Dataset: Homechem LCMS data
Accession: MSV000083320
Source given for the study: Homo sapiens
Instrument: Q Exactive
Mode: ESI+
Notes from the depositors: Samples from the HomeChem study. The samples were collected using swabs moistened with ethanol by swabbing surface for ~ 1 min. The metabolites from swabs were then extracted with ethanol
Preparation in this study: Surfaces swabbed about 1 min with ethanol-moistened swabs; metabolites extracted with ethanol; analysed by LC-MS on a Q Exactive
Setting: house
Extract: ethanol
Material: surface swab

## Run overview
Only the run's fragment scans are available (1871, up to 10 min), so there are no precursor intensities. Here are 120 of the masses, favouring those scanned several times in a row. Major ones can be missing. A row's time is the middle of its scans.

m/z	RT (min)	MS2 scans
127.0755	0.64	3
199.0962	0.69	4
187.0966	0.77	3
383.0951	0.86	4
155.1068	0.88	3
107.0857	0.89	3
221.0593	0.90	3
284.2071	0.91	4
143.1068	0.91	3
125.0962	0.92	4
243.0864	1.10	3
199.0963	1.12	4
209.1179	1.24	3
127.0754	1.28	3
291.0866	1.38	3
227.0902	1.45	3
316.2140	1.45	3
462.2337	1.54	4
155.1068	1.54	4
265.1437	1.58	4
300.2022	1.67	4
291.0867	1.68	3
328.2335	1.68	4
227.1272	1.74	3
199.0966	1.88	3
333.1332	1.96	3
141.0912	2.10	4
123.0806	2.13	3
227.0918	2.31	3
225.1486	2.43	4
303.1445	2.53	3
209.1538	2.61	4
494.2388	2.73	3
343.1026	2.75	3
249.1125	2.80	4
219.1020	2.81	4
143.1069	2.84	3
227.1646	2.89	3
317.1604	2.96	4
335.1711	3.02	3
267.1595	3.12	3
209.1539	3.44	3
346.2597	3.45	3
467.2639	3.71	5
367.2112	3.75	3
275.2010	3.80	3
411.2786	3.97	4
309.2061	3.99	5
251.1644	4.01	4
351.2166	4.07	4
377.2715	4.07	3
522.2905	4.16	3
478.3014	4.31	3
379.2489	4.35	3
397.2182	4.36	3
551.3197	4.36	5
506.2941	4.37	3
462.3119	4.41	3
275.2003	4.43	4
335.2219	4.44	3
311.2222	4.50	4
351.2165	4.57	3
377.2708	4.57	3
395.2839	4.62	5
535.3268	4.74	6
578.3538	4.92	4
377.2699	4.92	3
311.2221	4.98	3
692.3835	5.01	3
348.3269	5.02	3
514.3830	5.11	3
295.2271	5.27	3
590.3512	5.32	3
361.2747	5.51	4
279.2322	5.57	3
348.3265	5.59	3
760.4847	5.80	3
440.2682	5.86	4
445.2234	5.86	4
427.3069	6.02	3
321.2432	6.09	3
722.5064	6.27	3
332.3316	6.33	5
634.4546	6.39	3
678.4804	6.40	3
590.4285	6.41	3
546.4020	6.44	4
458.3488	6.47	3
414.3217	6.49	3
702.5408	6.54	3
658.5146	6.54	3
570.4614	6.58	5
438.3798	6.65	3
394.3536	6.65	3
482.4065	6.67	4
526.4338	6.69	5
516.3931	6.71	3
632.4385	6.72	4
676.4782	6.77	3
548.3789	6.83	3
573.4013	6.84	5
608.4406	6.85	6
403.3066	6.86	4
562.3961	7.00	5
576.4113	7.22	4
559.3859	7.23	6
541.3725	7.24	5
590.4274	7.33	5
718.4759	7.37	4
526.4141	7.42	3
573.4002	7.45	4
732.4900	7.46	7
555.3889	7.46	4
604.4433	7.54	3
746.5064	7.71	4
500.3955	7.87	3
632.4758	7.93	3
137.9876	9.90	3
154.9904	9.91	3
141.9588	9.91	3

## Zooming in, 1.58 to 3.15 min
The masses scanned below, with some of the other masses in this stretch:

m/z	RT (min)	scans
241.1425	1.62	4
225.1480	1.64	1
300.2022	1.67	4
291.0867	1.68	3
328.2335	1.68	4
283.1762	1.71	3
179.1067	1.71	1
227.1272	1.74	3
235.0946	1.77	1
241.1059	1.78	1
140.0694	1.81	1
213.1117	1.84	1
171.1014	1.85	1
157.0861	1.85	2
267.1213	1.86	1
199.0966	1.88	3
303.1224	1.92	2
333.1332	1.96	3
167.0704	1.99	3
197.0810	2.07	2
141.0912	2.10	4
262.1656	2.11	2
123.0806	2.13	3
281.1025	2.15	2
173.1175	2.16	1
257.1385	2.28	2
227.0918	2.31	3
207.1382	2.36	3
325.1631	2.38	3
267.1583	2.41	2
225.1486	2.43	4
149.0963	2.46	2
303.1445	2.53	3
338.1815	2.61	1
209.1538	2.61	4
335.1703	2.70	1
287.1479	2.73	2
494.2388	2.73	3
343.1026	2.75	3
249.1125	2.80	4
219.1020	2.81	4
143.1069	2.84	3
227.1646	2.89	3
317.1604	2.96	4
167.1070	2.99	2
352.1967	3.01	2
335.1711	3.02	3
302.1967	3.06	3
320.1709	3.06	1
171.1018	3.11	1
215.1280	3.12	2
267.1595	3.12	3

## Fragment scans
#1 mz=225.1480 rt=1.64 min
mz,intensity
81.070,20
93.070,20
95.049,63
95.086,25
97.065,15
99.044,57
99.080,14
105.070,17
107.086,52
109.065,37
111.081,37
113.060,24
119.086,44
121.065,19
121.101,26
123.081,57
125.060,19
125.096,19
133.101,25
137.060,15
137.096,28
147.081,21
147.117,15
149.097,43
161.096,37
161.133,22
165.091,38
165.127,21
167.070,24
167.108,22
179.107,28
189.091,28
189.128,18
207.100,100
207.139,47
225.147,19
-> Ion C13H21O3+, likely [M+H]+ of C13H20O3; structure open. Estimated probability 0.89.
Assigned peaks:
81.070 C6H9+
93.070 C7H9+
95.049 C6H7O+
95.086 C7H11+
97.065 C6H9O+
99.044 C5H7O2+
99.080 C6H11O+
105.070 C8H9+
107.086 C8H11+
109.065 C7H9O+
111.081 C7H11O+
113.060 C6H9O2+
119.086 C9H11+
121.065 C8H9O+
125.060 C7H9O2+
137.060 C8H9O2+ (C5H12O lost)
137.096 C9H13O+ (C4H8O2 lost)
147.081 C10H11O+
147.117 C11H15+ (C2H6O3 lost)
161.096 C11H13O+
161.133 C12H17+ (CH2O2 + H2O lost)
165.091 C10H13O2+ (C3H8O lost)
165.127 C11H17O+ (C2H4O2 lost)
167.070 C9H11O3+ (C4H10 lost)
167.108 C10H15O2+ (C3H6O lost)
179.107 C11H15O2+ (C2H6O lost)
189.128 C13H17O+ (2 H2O lost)
207.139 C13H19O2+ (H2O lost)
225.147 C13H21O3+ precursor

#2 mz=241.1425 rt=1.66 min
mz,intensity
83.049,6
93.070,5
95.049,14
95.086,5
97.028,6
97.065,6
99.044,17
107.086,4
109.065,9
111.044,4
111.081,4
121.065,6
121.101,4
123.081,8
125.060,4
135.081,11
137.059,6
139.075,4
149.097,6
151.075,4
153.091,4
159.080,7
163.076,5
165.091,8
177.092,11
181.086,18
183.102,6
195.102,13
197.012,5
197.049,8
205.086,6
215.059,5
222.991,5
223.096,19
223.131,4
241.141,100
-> Losses from the precursor: H2O to 223.131. Small ions: 125.060 C7H9O2+, 121.065 C8H9O+, 111.081 C7H11O+, 111.044 C6H7O2+, 109.065 C7H9O+, 107.086 C8H11+, 99.044 C5H7O2+, 97.065 C6H9O+, 97.028 C5H5O2+, 95.086 C7H11+, 95.049 C6H7O+, 93.070 C7H9+, 83.049 C5H7O+. Formula: undetermined. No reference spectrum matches.

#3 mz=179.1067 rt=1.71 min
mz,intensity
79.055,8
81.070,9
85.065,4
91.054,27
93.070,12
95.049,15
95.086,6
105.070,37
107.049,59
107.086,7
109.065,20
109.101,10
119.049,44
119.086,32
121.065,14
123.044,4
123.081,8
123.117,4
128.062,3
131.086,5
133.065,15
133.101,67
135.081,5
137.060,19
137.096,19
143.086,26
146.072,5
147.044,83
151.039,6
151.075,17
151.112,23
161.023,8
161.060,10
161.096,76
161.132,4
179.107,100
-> Ion C11H15O2+, likely [M+H]+ of C11H14O2; structure open. Estimated probability 0.74.
Chance of each structure:
Loliolide, CC1(C)CC(O)CC2(C)OC(=O)C=C12 as [M+H-H2O]+, p=19%
4a,7-dimethyl-6,8a-dihydro-5H-chromen-2-one, CC1=CC2OC(=O)C=CC2(C)CC1 as [M+H]+, p=4%
not listed, p=77%
Assigned peaks:
79.055 C6H7+
81.070 C6H9+ (C5H6O2 lost)
85.065 C5H9O+ (C6H6O lost)
91.054 C7H7+ (C4H8O2 lost)
93.070 C7H9+ (C4H6O2 lost)
95.049 C6H7O+ (C5H8O lost)
95.086 C7H11+ (C4H4O2 lost)
105.070 C8H9+ (C3H6O2 lost)
107.049 C7H7O+ (C4H8O lost)
107.086 C8H11+ (C3H4O2 lost)
109.065 C7H9O+ (C4H6O lost)
109.101 C8H13+ (C3H2O2 lost)
119.049 C8H7O+ (C3H8O lost)
119.086 C9H11+ (C2H4O2 lost)
121.065 C8H9O+ (C3H6O lost)
123.044 C7H7O2+ (C4H8 lost)
123.117 C9H15+ (C2O2 lost)
131.086 C10H11+ (CH4O2 lost)
133.065 C9H9O+ (C2H6O lost)
137.060 C8H9O2+ (C3H6 lost)
137.096 C9H13O+ (C2H2O lost)
143.086 C11H11+ (2 H2O lost)
151.075 C9H11O2+ (C2H4 lost)
151.112 C10H15O+ (CO lost)
161.096 C11H13O+ (H2O lost)
179.107 C11H15O2+ precursor

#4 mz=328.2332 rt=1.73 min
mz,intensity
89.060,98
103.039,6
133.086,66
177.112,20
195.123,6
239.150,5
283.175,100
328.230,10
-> [M+NH4]+ of C14H30O7; best candidate, uncertain: CCOCCOCCOCCOCCOCCOCCO. Estimated probability 0.63. Likely class: Organooxygen compounds.
Chance of each structure for C14H30O7 [M+NH4]+:
CCOCCOCCOCCOCCOCCOCCO, p=63%
not listed, p=37%
Assigned peaks:
89.060 C4H9O2+
103.039 C4H7O3+
177.112 C8H17O4+
195.123 C8H19O5+
239.150 C10H23O6+ (C4H11NO lost)
283.175 C12H27O7+ (C2H7N lost)
328.230 C14H34NO7+ precursor

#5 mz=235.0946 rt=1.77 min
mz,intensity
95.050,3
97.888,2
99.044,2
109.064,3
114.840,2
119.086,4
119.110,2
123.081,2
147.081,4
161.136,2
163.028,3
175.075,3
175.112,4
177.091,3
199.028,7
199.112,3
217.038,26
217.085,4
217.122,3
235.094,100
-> Losses from the precursor: H2O to 217.085. Small ions: 119.086 C9H11+, 109.064 C7H9O+, 99.044 C5H7O2+, 95.050 C6H7O+. Formula: undetermined. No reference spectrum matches.

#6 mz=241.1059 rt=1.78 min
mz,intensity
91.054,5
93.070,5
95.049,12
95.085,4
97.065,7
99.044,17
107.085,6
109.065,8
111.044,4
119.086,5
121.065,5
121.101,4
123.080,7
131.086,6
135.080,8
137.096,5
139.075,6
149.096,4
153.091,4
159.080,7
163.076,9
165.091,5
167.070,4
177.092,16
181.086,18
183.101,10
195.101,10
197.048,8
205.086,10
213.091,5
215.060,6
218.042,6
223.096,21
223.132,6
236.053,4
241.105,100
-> Tentative composition C10H18NaO5+. Another ion of the same compound would help confirm this. Estimated probability 0.87.
Assigned peaks:
91.054 C7H7+
93.070 C7H9+
95.049 C6H7O+
95.085 C7H11+
97.065 C6H9O+
99.044 C5H7O2+
107.085 C8H11+
109.065 C7H9O+
111.044 C6H7O2+
119.086 C9H11+
121.065 C8H9O+
131.086 C10H11+
137.096 C9H13O+
139.075 C8H11O2+
153.091 C9H13O2+
163.076 C10H11O2+
165.091 C10H13O2+
167.070 C9H11O3+
181.086 C10H13O3+
183.101 C10H15O3+
241.105 C10H18NaO5+ precursor

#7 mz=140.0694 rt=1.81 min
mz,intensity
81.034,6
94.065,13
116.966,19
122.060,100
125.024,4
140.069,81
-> Small ions: 122.060 C7H8NO+, 94.065 C6H8N+, 81.034 C5H5O+. Formula: undetermined. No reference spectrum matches.

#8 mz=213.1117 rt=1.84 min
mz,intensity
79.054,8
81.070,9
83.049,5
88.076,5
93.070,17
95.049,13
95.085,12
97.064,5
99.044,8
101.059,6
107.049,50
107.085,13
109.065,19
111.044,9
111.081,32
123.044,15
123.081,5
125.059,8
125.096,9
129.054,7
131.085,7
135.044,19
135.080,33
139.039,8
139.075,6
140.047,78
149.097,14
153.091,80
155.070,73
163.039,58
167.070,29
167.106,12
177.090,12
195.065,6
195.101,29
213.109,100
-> Losses from the precursor: H2O to 195.101, CH2O2 to 167.106, C2H6O to 167.070, C2H4O2 to 153.091. Ranked ion formulas (unconfirmed): C11H17O4+, score 0.84. The first would be C11H16O4 as [M+H]+. Assuming C11H17O4+: fragments: 195.101 C11H15O3+, 177.090 C11H13O2+, 167.106 C10H15O2+, 167.070 C9H11O3+, 155.070 C8H11O3+, 153.091 C9H13O2+, 139.075 C8H11O2+, 139.039 C7H7O3+, 135.044 C8H7O2+, 131.085 C10H11+, 129.054 C6H9O3+, 125.059 C7H9O2+, 123.044 C7H7O2+, 111.081 C7H11O+, 111.044 C6H7O2+, 109.065 C7H9O+, 107.085 C8H11+, 107.049 C7H7O+, 101.059 C5H9O2+, 99.044 C5H7O2+, 97.064 C6H9O+, 95.085 C7H11+, 95.049 C6H7O+, 93.070 C7H9+, 83.049 C5H7O+, 81.070 C6H9+, 79.054 C6H7+. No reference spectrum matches.

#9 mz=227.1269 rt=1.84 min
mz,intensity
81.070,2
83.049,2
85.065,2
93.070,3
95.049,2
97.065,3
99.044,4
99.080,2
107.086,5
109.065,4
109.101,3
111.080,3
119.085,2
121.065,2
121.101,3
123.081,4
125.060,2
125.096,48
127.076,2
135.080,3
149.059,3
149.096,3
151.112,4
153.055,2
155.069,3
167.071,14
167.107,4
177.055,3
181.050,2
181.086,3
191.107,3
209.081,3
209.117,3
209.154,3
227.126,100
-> Small ions: 167.071 C9H11O3+, 153.055 C8H9O3+, 151.112 C10H15O+, 121.065 C8H9O+, 111.080 C7H11O+, 109.101 C8H13+, 109.065 C7H9O+, 107.086 C8H11+, 99.044 C5H7O2+, 97.065 C6H9O+, 95.049 C6H7O+, 93.070 C7H9+, 83.049 C5H7O+. Formula: undetermined. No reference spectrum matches.

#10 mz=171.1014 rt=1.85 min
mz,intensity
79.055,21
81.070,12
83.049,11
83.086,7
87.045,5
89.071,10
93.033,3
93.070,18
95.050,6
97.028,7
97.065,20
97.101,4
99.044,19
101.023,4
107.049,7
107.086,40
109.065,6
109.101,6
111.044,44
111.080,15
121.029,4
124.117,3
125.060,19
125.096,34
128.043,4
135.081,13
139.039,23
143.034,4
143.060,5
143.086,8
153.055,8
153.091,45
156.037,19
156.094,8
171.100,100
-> Composition C9H15O3+; not identified further. This scan alone may not settle the call. Estimated probability 0.93.
Assigned peaks:
79.055 C6H7+ (C3H8O3 lost)
81.070 C6H9+ (C3H6O3 lost)
83.049 C5H7O+ (C4H8O2 lost)
83.086 C6H11+ (C3H4O3 lost)
87.045 C4H7O2+ (C5H8O lost)
93.033 C6H5O+
93.070 C7H9+ (C2H6O3 lost)
95.050 C6H7O+ (C3H8O2 lost)
97.028 C5H5O2+ (C4H10O lost)
97.065 C6H9O+ (C3H6O2 lost)
97.101 C7H13+ (C2H2O3 lost)
99.044 C5H7O2+ (C4H8O lost)
101.023 C4H5O3+ (C5H10 lost)
107.049 C7H7O+
107.086 C8H11+ (CH2O2 + H2O lost)
109.065 C7H9O+ (C2H6O2 lost)
109.101 C8H13+ (CH2O3 lost)
111.044 C6H7O2+ (C3H8O lost)
111.080 C7H11O+ (C2H4O2 lost)
125.060 C7H9O2+ (C2H6O lost)
153.091 C9H13O2+ (H2O lost)
171.100 C9H15O3+ precursor

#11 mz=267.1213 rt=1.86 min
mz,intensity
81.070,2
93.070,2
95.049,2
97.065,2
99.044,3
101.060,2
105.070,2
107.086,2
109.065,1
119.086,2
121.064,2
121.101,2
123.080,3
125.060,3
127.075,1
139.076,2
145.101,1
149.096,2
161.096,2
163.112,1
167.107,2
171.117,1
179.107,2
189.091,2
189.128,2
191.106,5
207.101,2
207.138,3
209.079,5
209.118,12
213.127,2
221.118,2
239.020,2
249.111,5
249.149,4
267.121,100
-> Ion C12H20NaO5+, likely [M+Na]+ of C12H20O5; structure open. Estimated probability 0.85.
Assigned peaks:
81.070 C6H9+
93.070 C7H9+
95.049 C6H7O+
97.065 C6H9O+
99.044 C5H7O2+
101.060 C5H9O2+
105.070 C8H9+
107.086 C8H11+
109.065 C7H9O+
119.086 C9H11+
121.064 C8H9O+
125.060 C7H9O2+
127.075 C7H11O2+
139.076 C8H11O2+
145.101 C11H13+
161.096 C11H13O+
163.112 C11H15O+
167.107 C10H15O2+
179.107 C11H15O2+
189.091 C12H13O2+
191.106 C12H15O2+
207.101 C12H15O3+
209.079 C9H14NaO4+ (C3H6O lost)
209.118 C12H17O3+
267.121 C12H20NaO5+ precursor

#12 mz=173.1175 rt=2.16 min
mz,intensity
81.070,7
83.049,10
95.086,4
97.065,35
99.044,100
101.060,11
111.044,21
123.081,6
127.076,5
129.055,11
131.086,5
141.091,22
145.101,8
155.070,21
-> Composition C9H17O3+; not identified further. Estimated probability 1.00.
Assigned peaks:
81.070 C6H9+ (C3H8O3 lost)
83.049 C5H7O+ (C4H10O2 lost)
95.086 C7H11+ (C2H6O3 lost)
97.065 C6H9O+ (C3H8O2 lost)
99.044 C5H7O2+ (C4H10O lost)
101.060 C5H9O2+ (C4H8O lost)
111.044 C6H7O2+
127.076 C7H11O2+ (C2H6O lost)
129.055 C6H9O3+ (C3H8 lost)
141.091 C8H13O2+ (CH4O lost)

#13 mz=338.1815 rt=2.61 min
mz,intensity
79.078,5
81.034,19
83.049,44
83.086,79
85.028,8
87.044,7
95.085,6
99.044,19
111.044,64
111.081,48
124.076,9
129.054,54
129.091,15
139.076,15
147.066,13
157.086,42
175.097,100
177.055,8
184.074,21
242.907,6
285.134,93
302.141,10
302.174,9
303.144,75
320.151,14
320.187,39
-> Ion C14H28NO8+, likely [M+NH4]+ of C14H24O8; structure open. Estimated probability 1.00.
Assigned peaks:
81.034 C5H5O+
83.049 C5H7O+
83.086 C6H11+
85.028 C4H5O2+
87.044 C4H7O2+
95.085 C7H11+
99.044 C5H7O2+
111.044 C6H7O2+
111.081 C7H11O+
129.054 C6H9O3+
129.091 C7H13O2+
139.076 C8H11O2+
147.066 C6H11O4+
157.086 C8H13O3+
175.097 C8H15O4+
177.055 C10H9O3+
285.134 C14H21O6+ (2 H2O + NH3 lost)
303.144 C14H23O7+ (H2O + NH3 lost)

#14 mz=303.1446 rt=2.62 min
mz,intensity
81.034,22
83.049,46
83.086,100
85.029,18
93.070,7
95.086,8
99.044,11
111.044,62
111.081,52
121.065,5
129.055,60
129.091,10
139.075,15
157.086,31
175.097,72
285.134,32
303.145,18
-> Appears at about the same time as scan 13, and together they fit one molecule, C14H24O8, as [M+NH4]+ there and [M+H-H2O]+ here. So this ion is probably C14H23O7+.
Assigned peaks:
81.034 C5H5O+
83.049 C5H7O+
83.086 C6H11+
85.029 C4H5O2+
93.070 C7H9+
95.086 C7H11+
99.044 C5H7O2+
111.044 C6H7O2+
111.081 C7H11O+
121.065 C8H9O+
129.055 C6H9O3+
129.091 C7H13O2+
139.075 C8H11O2+
157.086 C8H13O3+
175.097 C8H15O4+
285.134 C14H21O6+ (H2O lost)
303.145 C14H23O7+ precursor

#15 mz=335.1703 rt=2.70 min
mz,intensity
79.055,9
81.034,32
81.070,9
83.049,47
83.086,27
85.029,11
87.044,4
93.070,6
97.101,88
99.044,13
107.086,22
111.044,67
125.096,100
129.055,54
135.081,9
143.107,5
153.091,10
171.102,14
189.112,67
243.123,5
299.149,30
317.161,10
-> Ion C15H27O8+, likely [M+H]+ of C15H26O8; structure open. Estimated probability 0.86.
Assigned peaks:
79.055 C6H7+
81.034 C5H5O+
81.070 C6H9+
83.049 C5H7O+
83.086 C6H11+
85.029 C4H5O2+
87.044 C4H7O2+
93.070 C7H9+
97.101 C7H13+
99.044 C5H7O2+
107.086 C8H11+
111.044 C6H7O2+
129.055 C6H9O3+
143.107 C8H15O2+
153.091 C9H13O2+
171.102 C9H15O3+
189.112 C9H17O4+
243.123 C12H19O5+ (C3H8O3 lost)
299.149 C15H23O6+ (2 H2O lost)

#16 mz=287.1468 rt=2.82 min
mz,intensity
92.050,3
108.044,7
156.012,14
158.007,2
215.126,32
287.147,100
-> Ion C12H24NaO6+, likely [M+Na]+ of C12H24O6; structure open. Estimated probability 0.90. Likely class: Carboxylic acids and derivatives.
Chance of each structure for C12H24O6 [M+Na]+:
3-[2-[2-(2-propoxyethoxy)ethoxy]ethoxy]propanoic acid, CCCOCCOCCOCCOCCC(=O)O, p=49%
CC(C)OCCOCCOCCOCCC(=O)O, p=3%
CC(O)COC(C)COC(C)COC(C)C(=O)O (in silico), p=3%
not listed, p=45%
Assigned peaks:
215.126 C9H20NaO4+ (C3H4O2 lost)
287.147 C12H24NaO6+ precursor

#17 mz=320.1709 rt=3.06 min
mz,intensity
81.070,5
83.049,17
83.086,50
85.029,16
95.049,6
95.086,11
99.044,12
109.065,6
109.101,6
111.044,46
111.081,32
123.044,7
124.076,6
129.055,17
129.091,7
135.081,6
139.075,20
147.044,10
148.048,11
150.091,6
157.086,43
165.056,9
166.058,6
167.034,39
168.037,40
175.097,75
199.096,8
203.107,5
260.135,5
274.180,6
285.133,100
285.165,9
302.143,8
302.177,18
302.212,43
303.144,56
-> Ion C14H26NO7+, likely [M+NH4]+ of C14H22O7; structure open. Estimated probability 0.98.
Assigned peaks:
81.070 C6H9+
83.049 C5H7O+
83.086 C6H11+
85.029 C4H5O2+
95.049 C6H7O+
95.086 C7H11+
99.044 C5H7O2+
109.065 C7H9O+
109.101 C8H13+
111.044 C6H7O2+
111.081 C7H11O+
123.044 C7H7O2+
129.055 C6H9O3+
129.091 C7H13O2+
139.075 C8H11O2+
147.044 C9H7O2+
150.091 C9H12NO+
157.086 C8H13O3+
165.056 C9H9O3+
167.034 C8H7O4+
175.097 C8H15O4+
199.096 C10H15O4+
203.107 C13H15O2+
285.133 C14H21O6+ (H2O + NH3 lost)
303.144 C14H23O7+ (NH3 lost)

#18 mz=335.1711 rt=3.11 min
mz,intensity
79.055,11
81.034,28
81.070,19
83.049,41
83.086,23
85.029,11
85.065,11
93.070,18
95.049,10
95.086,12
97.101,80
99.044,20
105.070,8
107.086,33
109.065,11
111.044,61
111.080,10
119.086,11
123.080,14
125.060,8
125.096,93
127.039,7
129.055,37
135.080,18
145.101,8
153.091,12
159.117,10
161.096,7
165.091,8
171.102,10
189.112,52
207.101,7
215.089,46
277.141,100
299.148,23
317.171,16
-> Ion C15H27O8+, likely [M+H]+ of C15H26O8; structure open. Estimated probability 0.83.
Assigned peaks:
79.055 C6H7+
81.034 C5H5O+
81.070 C6H9+
83.049 C5H7O+
83.086 C6H11+
85.029 C4H5O2+
85.065 C5H9O+
93.070 C7H9+
95.049 C6H7O+
95.086 C7H11+
97.101 C7H13+
99.044 C5H7O2+
105.070 C8H9+
107.086 C8H11+
109.065 C7H9O+
111.044 C6H7O2+
111.080 C7H11O+
119.086 C9H11+
125.060 C7H9O2+
127.039 C6H7O3+
129.055 C6H9O3+
145.101 C11H13+
153.091 C9H13O2+
159.117 C12H15+
161.096 C11H13O+
165.091 C10H13O2+
171.102 C9H15O3+
189.112 C9H17O4+

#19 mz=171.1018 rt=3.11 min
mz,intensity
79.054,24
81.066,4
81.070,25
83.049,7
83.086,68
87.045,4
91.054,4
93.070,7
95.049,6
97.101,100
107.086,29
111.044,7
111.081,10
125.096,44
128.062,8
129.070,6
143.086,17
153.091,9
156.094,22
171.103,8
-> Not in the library, but it fragments like Terrein (CCCC1CC(=O)C(=O)C1=O) offset by +16.0313 = +CH4. That gives C9H14O3 ([M+H]+). The link is tentative.
Assigned peaks:
79.054 C6H7+ (C3H8O3 lost)
81.070 C6H9+ (C3H6O3 lost)
83.049 C5H7O+ (C4H8O2 lost)
83.086 C6H11+ (C3H4O3 lost)
87.045 C4H7O2+ (C5H8O lost)
91.054 C7H7+
93.070 C7H9+ (C2H6O3 lost)
95.049 C6H7O+ (C3H8O2 lost)
97.101 C7H13+ (C2H2O3 lost)
107.086 C8H11+ (CH2O2 + H2O lost)
111.044 C6H7O2+ (C3H8O lost)
111.081 C7H11O+ (C2H4O2 lost)
153.091 C9H13O2+ (H2O lost)
171.103 C9H15O3+ precursor

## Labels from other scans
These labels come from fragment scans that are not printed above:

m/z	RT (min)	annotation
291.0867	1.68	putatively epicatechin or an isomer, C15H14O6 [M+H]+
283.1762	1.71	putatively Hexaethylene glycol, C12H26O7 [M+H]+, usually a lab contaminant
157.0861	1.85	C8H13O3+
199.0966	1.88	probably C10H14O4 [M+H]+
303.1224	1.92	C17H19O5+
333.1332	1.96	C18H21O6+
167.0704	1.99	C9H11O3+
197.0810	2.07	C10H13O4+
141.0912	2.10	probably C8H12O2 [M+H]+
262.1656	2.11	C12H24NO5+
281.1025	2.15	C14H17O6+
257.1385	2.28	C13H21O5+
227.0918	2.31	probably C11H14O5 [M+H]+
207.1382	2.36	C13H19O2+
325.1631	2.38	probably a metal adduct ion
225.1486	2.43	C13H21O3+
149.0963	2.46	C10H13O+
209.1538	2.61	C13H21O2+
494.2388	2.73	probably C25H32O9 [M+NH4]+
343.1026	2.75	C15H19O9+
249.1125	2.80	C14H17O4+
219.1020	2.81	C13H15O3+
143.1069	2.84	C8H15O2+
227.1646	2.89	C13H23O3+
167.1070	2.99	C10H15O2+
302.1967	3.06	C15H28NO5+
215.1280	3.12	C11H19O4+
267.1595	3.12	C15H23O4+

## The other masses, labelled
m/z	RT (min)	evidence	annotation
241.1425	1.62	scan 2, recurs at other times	no label (perhaps background, or a peak's tail)
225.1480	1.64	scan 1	probably C13H20O3 [M+H]+
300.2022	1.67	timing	probably [M+NH4]+ of the molecule that gives 283.1762 (putatively Hexaethylene glycol), usually a lab contaminant
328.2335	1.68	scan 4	tentatively CCOCCOCCOCCOCCOCCOCCO, C14H30O7 [M+NH4]+, usually a lab contaminant
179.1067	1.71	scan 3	probably C11H14O2 [M+H]+
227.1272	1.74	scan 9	no label
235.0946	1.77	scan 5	no label
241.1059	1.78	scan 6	tentatively C10H18NaO5+
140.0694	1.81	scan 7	no label
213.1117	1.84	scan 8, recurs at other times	no label (perhaps background, or a peak's tail)
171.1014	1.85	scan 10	probably C9H15O3+
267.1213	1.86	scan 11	probably C12H20O5 [M+Na]+
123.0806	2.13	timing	probably [M+H-H2O]+ of the molecule that gives 141.0912 (C8H12O2)
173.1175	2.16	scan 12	C9H17O3+
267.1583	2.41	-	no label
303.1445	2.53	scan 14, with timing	probably [M+H-H2O]+ of the molecule that gives 338.1815 (C14H24O8)
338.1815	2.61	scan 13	probably C14H24O8 [M+NH4]+
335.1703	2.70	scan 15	probably C15H26O8 [M+H]+
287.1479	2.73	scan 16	probably C12H24O6 [M+Na]+
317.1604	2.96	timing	probably [M+H-H2O]+ of the molecule that gives 335.1711 (C15H26O8)
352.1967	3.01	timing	probably [M+NH4]+ of the molecule that gives 335.1711 (C15H26O8)
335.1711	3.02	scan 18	probably C15H26O8 [M+H]+
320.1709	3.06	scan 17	probably C14H22O7 [M+NH4]+
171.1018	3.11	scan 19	probably C9H14O3 [M+H]+

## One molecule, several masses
- At 1.71 min, 2 masses probably come from one molecule, putatively Hexaethylene glycol (C12H26O7), usually a lab contaminant: 283.1762 [M+H]+ and 300.2022 [M+NH4]+.
- At 2.10 min, 2 masses probably come from one molecule, C8H12O2: 141.0912 [M+H]+ and 123.0806 [M+H-H2O]+.
- At 2.61 min, 2 masses probably come from one molecule, C14H24O8: 338.1815 [M+NH4]+ and 303.1445 [M+H-H2O]+.
- At 3.02 min, 3 masses probably come from one molecule, C15H26O8: 335.1711 [M+H]+, 352.1967 [M+NH4]+ and 317.1604 [M+H-H2O]+.